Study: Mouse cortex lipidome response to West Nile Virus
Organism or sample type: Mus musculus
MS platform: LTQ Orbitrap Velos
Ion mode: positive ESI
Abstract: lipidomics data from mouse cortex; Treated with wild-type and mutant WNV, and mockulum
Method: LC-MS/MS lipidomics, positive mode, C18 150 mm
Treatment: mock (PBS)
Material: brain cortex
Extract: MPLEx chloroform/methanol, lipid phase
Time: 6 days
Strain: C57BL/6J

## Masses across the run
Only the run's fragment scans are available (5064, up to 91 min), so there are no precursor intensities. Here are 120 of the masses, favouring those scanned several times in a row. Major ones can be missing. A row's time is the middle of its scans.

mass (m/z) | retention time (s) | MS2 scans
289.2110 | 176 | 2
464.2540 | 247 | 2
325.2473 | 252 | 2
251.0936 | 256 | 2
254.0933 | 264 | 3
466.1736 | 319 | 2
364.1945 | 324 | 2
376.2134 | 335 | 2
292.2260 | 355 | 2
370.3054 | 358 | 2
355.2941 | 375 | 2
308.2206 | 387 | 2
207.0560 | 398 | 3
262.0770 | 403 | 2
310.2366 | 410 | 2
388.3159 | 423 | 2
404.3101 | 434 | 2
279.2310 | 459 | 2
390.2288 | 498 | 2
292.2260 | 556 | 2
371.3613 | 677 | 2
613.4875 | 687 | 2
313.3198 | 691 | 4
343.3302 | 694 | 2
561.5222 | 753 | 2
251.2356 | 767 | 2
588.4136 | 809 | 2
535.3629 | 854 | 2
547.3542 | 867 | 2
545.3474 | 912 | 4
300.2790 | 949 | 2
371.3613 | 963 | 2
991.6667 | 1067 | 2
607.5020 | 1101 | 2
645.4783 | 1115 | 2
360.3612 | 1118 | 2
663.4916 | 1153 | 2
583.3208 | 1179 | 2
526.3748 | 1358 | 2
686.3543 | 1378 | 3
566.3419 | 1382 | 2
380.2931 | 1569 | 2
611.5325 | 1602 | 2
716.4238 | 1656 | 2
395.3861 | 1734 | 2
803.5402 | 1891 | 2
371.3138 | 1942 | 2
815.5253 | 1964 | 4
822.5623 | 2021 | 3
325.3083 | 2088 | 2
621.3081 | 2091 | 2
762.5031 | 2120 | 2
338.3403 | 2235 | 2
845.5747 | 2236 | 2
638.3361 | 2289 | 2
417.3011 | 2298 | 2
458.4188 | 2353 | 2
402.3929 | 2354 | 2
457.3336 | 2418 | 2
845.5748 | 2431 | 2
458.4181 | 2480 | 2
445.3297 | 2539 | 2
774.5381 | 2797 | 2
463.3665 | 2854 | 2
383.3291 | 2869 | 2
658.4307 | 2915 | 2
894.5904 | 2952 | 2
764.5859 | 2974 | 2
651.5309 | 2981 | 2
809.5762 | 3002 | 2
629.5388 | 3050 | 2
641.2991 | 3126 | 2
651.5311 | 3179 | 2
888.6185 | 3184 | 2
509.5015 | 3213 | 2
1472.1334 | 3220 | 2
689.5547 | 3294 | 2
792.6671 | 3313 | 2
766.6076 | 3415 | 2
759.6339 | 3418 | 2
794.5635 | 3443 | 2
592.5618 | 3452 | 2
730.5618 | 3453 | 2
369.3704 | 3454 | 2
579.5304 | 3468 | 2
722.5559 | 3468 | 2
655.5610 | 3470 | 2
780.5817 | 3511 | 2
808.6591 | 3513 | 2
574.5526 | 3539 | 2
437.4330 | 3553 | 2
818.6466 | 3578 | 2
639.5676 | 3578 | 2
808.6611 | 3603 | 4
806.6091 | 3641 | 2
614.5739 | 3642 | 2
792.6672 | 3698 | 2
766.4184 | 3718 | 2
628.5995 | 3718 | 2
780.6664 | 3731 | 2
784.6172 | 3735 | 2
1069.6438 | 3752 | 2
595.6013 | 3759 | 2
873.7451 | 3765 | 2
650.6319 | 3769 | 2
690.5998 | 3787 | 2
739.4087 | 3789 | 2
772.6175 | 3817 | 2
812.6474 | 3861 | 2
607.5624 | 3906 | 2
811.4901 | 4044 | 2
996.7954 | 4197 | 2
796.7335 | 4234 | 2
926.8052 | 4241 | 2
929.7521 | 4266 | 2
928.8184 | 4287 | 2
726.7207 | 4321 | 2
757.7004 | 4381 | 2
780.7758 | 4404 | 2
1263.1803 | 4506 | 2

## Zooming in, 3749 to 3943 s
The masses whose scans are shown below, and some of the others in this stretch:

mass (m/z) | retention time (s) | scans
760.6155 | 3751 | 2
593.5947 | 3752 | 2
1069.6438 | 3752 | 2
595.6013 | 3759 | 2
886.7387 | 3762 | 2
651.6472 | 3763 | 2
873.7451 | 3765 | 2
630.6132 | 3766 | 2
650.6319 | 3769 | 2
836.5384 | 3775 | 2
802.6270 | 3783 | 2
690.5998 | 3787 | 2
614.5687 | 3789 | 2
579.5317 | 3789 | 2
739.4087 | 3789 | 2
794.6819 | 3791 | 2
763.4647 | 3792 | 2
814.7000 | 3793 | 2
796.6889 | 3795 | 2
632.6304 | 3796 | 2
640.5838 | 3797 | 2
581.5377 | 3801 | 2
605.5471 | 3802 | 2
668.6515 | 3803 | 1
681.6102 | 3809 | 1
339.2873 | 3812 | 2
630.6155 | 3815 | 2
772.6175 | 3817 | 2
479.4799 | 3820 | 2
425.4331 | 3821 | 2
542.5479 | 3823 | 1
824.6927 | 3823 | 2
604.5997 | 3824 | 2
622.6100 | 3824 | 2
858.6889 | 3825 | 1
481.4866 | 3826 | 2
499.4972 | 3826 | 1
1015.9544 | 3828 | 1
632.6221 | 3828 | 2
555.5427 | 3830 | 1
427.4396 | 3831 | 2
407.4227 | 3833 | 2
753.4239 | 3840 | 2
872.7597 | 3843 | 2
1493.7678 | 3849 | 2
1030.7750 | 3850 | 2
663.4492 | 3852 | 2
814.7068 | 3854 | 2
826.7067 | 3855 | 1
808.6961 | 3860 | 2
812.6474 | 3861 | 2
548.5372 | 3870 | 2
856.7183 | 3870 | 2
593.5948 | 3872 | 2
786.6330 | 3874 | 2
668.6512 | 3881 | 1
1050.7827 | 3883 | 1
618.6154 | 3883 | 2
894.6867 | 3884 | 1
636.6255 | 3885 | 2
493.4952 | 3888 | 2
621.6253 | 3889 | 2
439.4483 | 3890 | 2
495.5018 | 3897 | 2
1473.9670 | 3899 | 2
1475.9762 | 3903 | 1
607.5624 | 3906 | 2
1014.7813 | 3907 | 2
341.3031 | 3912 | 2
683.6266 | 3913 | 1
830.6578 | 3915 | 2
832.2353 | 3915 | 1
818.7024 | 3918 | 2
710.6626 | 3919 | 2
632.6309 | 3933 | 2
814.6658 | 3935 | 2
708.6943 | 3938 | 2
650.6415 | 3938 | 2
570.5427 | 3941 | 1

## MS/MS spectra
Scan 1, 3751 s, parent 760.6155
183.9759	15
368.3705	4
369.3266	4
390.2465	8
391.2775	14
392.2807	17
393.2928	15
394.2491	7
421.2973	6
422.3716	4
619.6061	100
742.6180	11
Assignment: Tentative composition C43H87NO7P+.

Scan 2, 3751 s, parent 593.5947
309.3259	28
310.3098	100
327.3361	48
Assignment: [M+H]+ of C38H76N2O2; probably CCCCCCCCCCCCCCCCCC(=O)NCCNC(=O)CCCCCCCCCCCCCCCCC or a near isomer.
Fragment ions: m/z 327.3361 C20H43N2O+; m/z 310.3098 C20H40NO+; m/z 309.3259 C20H41N2+

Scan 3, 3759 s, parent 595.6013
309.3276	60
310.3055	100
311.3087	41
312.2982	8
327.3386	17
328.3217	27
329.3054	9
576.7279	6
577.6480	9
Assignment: Tentative composition C38H77N2O2+. The selected precursor is its M+2 isotope peak.

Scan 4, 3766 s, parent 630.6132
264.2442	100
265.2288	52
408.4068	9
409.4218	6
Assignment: Tentative composition C42H80NO2+. A better scan would help confirm this.

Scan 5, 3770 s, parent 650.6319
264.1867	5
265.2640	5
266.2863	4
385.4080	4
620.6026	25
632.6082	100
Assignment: Tentative composition C42H82NO3+. The selected precursor is its M+2 isotope peak.

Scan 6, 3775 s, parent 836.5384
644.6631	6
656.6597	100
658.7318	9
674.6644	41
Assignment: Tentative composition C46H79NO10P+. A better scan would help confirm this. Some main peaks are unassigned, so the spectrum may be mixed.

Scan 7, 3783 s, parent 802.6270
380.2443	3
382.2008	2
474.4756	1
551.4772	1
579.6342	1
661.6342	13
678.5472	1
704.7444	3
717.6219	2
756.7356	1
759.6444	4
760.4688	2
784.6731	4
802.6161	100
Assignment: Tentative composition C45H89NO8P+. A better scan would help confirm this.

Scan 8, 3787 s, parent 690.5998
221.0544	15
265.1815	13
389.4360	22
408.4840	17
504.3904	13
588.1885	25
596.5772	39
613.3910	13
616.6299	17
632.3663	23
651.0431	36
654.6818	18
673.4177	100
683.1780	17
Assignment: Ion formula C43H80NO5+; adduct and structure open. A better scan would help confirm this.

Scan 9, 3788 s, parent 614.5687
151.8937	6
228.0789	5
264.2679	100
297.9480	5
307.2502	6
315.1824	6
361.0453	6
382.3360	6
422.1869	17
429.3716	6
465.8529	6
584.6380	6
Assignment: Tentative composition C37H76NO5+.
Fragment ions: m/z 264.2679 C18H34N+

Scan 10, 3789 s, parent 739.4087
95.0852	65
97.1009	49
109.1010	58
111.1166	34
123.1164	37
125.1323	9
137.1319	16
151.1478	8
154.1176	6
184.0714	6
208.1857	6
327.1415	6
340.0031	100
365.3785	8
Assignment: By mass alone: 151.1478 C11H19+, 137.1319 C10H17+, 125.1323 C9H17+, 123.1164 C9H15+, 111.1166 C8H15+, 109.1010 C8H13+, 97.1009 C7H13+, 95.0852 C7H11+.

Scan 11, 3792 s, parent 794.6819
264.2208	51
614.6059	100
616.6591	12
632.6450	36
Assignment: Tentatively the lipid HexCer 42:1;O2 (C48H93NO8, [M+H-H2O]+).
Fragment ions: m/z 614.6059 C38H80NO4+

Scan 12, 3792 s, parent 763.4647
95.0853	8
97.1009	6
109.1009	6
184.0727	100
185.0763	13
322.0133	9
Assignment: By mass alone: 109.1009 C8H13+, 97.1009 C7H13+, 95.0853 C7H11+.

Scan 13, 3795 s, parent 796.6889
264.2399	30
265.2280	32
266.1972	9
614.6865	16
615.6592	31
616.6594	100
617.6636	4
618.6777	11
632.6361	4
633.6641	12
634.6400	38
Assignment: Tentative composition C48H92NO7+. The selected precursor is its M+2 isotope peak.

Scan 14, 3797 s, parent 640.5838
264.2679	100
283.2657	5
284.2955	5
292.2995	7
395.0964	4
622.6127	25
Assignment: Tentative composition C39H78NO5+. A better scan would help confirm this.
Fragment ions: m/z 292.2995 C20H38N+; m/z 284.2955 C18H38NO+; m/z 264.2679 C18H34N+

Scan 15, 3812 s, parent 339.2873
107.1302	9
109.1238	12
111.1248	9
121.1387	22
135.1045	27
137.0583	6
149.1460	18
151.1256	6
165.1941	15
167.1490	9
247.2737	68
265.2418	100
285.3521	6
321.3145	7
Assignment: Ion formula C21H39O3+; adduct and structure open. A better scan would help confirm this. Some main peaks are unassigned, so the spectrum may be mixed.

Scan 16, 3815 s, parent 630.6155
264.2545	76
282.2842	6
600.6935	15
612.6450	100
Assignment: Ion formula C42H80NO2+; adduct and structure open. A better scan would help confirm this. Some main peaks are unassigned, so the spectrum may be mixed.

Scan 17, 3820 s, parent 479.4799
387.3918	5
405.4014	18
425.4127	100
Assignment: Tentative composition C32H63O2+. A better scan would help confirm this. Some main peaks are unassigned, so the spectrum may be mixed.

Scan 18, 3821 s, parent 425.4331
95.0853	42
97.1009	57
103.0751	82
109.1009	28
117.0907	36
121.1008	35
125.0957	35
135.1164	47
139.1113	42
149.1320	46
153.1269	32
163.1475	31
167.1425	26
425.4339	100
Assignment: Ion formula C28H57O2+; adduct and structure open.
Fragment ions: m/z 425.4339 C28H57O2+ precursor; m/z 167.1425 C11H19O+; m/z 163.1475 C12H19+; m/z 153.1269 C10H17O+; m/z 149.1320 C11H17+; m/z 139.1113 C9H15O+; m/z 135.1164 C10H15+; m/z 125.0957 C8H13O+; m/z 121.1008 C9H13+; m/z 117.0907 C6H13O2+; m/z 109.1009 C8H13+; m/z 103.0751 C5H11O2+; m/z 97.1009 C7H13+; m/z 95.0853 C7H11+

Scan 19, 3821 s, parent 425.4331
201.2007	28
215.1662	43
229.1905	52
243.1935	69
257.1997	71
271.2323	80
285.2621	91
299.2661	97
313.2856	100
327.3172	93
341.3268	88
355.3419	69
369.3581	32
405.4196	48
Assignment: Tentative composition C28H57O2+. Some main peaks are unassigned, so the spectrum may be mixed.

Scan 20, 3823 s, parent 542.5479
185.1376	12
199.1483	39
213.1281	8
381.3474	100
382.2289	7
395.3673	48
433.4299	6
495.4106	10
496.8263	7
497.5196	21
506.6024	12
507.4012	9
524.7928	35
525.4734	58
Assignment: Tentative composition C34H72NO3+. Some main peaks are unassigned, so the spectrum may be mixed.

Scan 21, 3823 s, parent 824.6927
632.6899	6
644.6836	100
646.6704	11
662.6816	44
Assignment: Lipid HexCer 43:2;O2 (C49H93NO8, [M+H]+); chains and positions are not fixed. A better scan would help confirm this.
Fragment ions: m/z 662.6816 C44H88NO2+

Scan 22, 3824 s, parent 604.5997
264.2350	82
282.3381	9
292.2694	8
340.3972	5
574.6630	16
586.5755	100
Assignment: Ion formula C40H78NO2+; adduct and structure open. A better scan would help confirm this. Some main peaks are unassigned, so the spectrum may be mixed.

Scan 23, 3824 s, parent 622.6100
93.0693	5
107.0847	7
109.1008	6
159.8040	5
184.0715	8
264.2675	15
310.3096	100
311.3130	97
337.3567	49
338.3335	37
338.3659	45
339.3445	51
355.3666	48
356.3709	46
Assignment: Likely the lipid Cer 40:1;O2 (C40H79NO3, [M+H]+). Some main peaks are unassigned, so the spectrum may be mixed.

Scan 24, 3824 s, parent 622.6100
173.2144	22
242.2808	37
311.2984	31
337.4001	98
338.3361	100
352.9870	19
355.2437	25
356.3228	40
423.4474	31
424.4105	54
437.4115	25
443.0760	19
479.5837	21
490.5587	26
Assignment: Tentative composition C40H80NO3+. Some main peaks are unassigned, so the spectrum may be mixed.

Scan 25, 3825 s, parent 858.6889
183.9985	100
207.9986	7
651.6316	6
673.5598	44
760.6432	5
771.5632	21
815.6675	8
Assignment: Tentative composition C49H97NO8P+. A better scan would help confirm this.

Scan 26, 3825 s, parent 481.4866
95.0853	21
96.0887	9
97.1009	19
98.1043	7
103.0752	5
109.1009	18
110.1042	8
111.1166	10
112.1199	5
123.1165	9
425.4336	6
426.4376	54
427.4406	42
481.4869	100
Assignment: By mass alone: 123.1165 C9H15+, 111.1166 C8H15+, 109.1009 C8H13+, 103.0752 C5H11O2+, 97.1009 C7H13+, 95.0853 C7H11+.

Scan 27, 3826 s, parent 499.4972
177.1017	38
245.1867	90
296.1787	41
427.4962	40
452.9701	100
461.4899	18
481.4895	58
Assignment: Tentative composition C32H65O3+. The selected precursor is its M+2 isotope peak.

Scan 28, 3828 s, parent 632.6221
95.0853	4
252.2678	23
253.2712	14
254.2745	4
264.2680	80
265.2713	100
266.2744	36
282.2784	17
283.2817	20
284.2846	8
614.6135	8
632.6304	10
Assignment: Tentative composition C42H80NO2+. The selected precursor is its M+2 isotope peak.

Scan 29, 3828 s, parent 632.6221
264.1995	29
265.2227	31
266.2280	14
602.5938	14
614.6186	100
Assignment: Tentative composition C42H80NO2+. The selected precursor is its M+2 isotope peak.

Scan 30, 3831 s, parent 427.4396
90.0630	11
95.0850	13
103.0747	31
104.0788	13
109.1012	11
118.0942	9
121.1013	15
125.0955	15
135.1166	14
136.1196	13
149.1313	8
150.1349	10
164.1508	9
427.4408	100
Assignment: By mass alone: 135.1166 C10H15+, 121.1013 C9H13+, 109.1012 C8H13+, 95.0850 C7H11+.

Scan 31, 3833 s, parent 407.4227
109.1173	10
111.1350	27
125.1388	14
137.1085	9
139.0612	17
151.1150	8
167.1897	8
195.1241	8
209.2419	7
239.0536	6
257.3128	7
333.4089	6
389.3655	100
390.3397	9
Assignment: Ion formula C28H55O+; adduct and structure open. A better scan would help confirm this. Some main peaks are unassigned, so the spectrum may be mixed.

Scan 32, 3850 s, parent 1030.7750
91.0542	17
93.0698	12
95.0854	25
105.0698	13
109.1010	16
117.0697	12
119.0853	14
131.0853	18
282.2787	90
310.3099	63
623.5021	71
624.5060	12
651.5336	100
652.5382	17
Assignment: Tentative composition C61H109NO9P+. A better scan would help confirm this.
Fragment ions: m/z 310.3099 C20H40NO+; m/z 282.2787 C18H36NO+; m/z 131.0853 C10H11+; m/z 119.0853 C9H11+; m/z 117.0697 C9H9+; m/z 109.1010 C8H13+; m/z 105.0698 C8H9+; m/z 95.0854 C7H11+; m/z 93.0698 C7H9+; m/z 91.0542 C7H7+
Chance of each structure for C61H108NO9P [M+H]+: CCC=CCC=CCC=CCCCCCCCCCC(=O)OCC(COP(=O)(O)OCCNC(=O)CCCCCCCCCCCCCCC)OC(=O)CCCCCCCCCC=CCC=CCC=CCC: 0.06; CCC=CCC=CCC=CCC=CCC=CCC=CCCCCCCCCCCCCCCCCC(=O)OCC(COP(=O)(O)OCCNC(=O)CCCCCCCCCCCCCCC)OC(=O)CCC: 0.03; CCC=CCC=CCC=CCCCCCCCCCC(=O)OC(COC(=O)CCCCCCC=CCC=CCC=CCCCCC)COP(=O)(O)OCCNC(=O)CCCCCCCCCCCCCCC: 0.03; something else: 0.88

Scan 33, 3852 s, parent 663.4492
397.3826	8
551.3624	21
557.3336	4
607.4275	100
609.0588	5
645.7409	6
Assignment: Likely Tris(2,4-di-tert-butylphenyl)phosphate, CC(C)(C)c1ccc(OP(=O)(Oc2ccc(C(C)(C)C)cc2C(C)(C)C)Oc2ccc(C(C)(C)C)cc2C(C)(C)C)c(C(C)(C)C)c1 (C42H63O4P, [M+H]+). A better scan would help confirm this.
Fragment ions: m/z 607.4275 C39H60O3P+; m/z 551.3624 C35H52O3P+; m/z 397.3826 C29H49+
Chance of each structure for C42H63O4P [M+H]+: Tris(2,4-di-tert-butylphenyl)phosphate, CC(C)(C)c1ccc(OP(=O)(Oc2ccc(C(C)(C)C)cc2C(C)(C)C)Oc2ccc(C(C)(C)C)cc2C(C)(C)C)c(C(C)(C)C)c1: 0.74; tris(3,5-ditert-butylphenyl) phosphate, CC(C)(C)c1cc(OP(=O)(Oc2cc(C(C)(C)C)cc(C(C)(C)C)c2)Oc2cc(C(C)(C)C)cc(C(C)(C)C)c2)cc(C(C)(C)C)c1: 0.04; something else: 0.22

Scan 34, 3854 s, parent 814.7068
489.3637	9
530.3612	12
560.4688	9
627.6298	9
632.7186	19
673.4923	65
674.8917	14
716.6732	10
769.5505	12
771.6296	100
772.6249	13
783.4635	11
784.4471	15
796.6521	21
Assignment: Tentative composition C48H96NO8+. A better scan would help confirm this.

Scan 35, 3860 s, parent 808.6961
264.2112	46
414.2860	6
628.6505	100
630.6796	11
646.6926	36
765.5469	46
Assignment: Ion formula C49H94NO7+; adduct and structure open. A better scan would help confirm this.

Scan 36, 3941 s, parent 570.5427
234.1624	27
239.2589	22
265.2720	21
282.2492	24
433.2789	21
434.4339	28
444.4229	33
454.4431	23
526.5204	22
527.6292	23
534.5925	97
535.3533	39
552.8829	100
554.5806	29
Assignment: Tentative composition C35H72NO4+.

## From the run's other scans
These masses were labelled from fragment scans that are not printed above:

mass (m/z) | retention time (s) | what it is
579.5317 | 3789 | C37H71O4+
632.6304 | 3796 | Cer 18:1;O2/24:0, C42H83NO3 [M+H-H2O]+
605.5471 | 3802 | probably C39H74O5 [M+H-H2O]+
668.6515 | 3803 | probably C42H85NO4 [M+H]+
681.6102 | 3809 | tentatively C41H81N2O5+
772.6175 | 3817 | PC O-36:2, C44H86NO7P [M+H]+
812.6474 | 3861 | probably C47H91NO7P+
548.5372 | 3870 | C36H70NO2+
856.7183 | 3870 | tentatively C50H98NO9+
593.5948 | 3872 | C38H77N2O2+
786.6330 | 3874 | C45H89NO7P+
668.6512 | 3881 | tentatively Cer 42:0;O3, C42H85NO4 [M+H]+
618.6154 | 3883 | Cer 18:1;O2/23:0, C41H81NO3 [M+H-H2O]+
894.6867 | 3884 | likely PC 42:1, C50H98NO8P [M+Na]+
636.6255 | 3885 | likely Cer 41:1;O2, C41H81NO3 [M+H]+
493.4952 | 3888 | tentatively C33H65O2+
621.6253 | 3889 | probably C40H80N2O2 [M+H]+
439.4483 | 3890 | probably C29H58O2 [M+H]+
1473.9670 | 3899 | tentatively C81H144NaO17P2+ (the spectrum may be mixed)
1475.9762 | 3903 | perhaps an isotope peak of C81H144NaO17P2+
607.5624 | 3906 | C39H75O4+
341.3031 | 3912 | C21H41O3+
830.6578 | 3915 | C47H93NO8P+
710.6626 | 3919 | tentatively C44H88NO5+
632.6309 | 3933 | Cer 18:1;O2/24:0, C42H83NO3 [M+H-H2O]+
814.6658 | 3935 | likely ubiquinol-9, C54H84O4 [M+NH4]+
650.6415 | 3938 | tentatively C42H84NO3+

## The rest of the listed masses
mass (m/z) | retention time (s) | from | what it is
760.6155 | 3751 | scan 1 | tentatively C43H87NO7P+
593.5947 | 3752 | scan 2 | likely CCCCCCCCCCCCCCCCCC(=O)NCCNC(=O)CCCCCCCCCCCCCCCCC or an isomer, C38H76N2O2 [M+H]+, usually a lab contaminant
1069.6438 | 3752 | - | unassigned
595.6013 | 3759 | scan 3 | perhaps an isotope peak of C38H77N2O2+
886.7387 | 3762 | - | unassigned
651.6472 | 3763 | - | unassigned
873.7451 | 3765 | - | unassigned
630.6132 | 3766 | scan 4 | tentatively C42H80NO2+
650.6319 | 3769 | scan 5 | perhaps an isotope peak of C42H82NO3+
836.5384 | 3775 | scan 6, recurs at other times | tentatively C46H79NO10P+ (the spectrum may be mixed) (perhaps background, or a peak's tail)
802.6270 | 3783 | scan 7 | tentatively C45H89NO8P+
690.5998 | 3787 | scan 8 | probably C43H80NO5+
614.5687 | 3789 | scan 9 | tentatively C37H76NO5+
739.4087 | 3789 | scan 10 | unassigned
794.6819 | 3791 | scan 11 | tentatively HexCer 42:1;O2, C48H93NO8 [M+H-H2O]+
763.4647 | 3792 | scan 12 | unassigned
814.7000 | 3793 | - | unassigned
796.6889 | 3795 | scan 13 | perhaps an isotope peak of C48H92NO7+
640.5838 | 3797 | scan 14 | tentatively C39H78NO5+
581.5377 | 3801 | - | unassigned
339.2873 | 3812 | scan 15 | probably C21H39O3+ (the spectrum may be mixed)
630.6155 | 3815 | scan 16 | probably C42H80NO2+ (the spectrum may be mixed)
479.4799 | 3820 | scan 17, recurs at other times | tentatively C32H63O2+ (the spectrum may be mixed) (perhaps background, or a peak's tail)
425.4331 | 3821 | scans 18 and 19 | C28H57O2+
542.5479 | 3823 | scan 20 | tentatively C34H72NO3+ (the spectrum may be mixed)
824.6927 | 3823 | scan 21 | likely HexCer 43:2;O2, C49H93NO8 [M+H]+
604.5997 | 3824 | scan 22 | probably C40H78NO2+ (the spectrum may be mixed)
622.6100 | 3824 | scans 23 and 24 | likely Cer 40:1;O2, C40H79NO3 [M+H]+ (the spectrum may be mixed)
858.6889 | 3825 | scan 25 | tentatively C49H97NO8P+
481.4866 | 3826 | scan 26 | unassigned
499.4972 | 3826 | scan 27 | perhaps an isotope peak of C32H65O3+
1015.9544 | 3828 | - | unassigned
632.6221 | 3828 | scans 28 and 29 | perhaps an isotope peak of C42H80NO2+
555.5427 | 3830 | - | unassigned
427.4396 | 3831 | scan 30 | unassigned
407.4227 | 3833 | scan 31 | probably C28H55O+ (the spectrum may be mixed)
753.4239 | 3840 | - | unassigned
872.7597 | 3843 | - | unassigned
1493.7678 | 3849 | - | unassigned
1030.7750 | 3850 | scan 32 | tentatively C61H109NO9P+
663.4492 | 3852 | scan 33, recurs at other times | likely Tris(2,4-di-tert-butylphenyl)phosphate, C42H63O4P [M+H]+, usually a lab contaminant (perhaps background, or a peak's tail)
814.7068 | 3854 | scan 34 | tentatively C48H96NO8+
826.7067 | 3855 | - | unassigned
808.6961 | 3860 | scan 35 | probably C49H94NO7+
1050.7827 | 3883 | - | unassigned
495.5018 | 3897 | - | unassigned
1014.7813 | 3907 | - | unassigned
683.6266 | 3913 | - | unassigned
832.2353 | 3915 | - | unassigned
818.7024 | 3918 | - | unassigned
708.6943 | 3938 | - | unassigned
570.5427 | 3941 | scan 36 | tentatively C35H72NO4+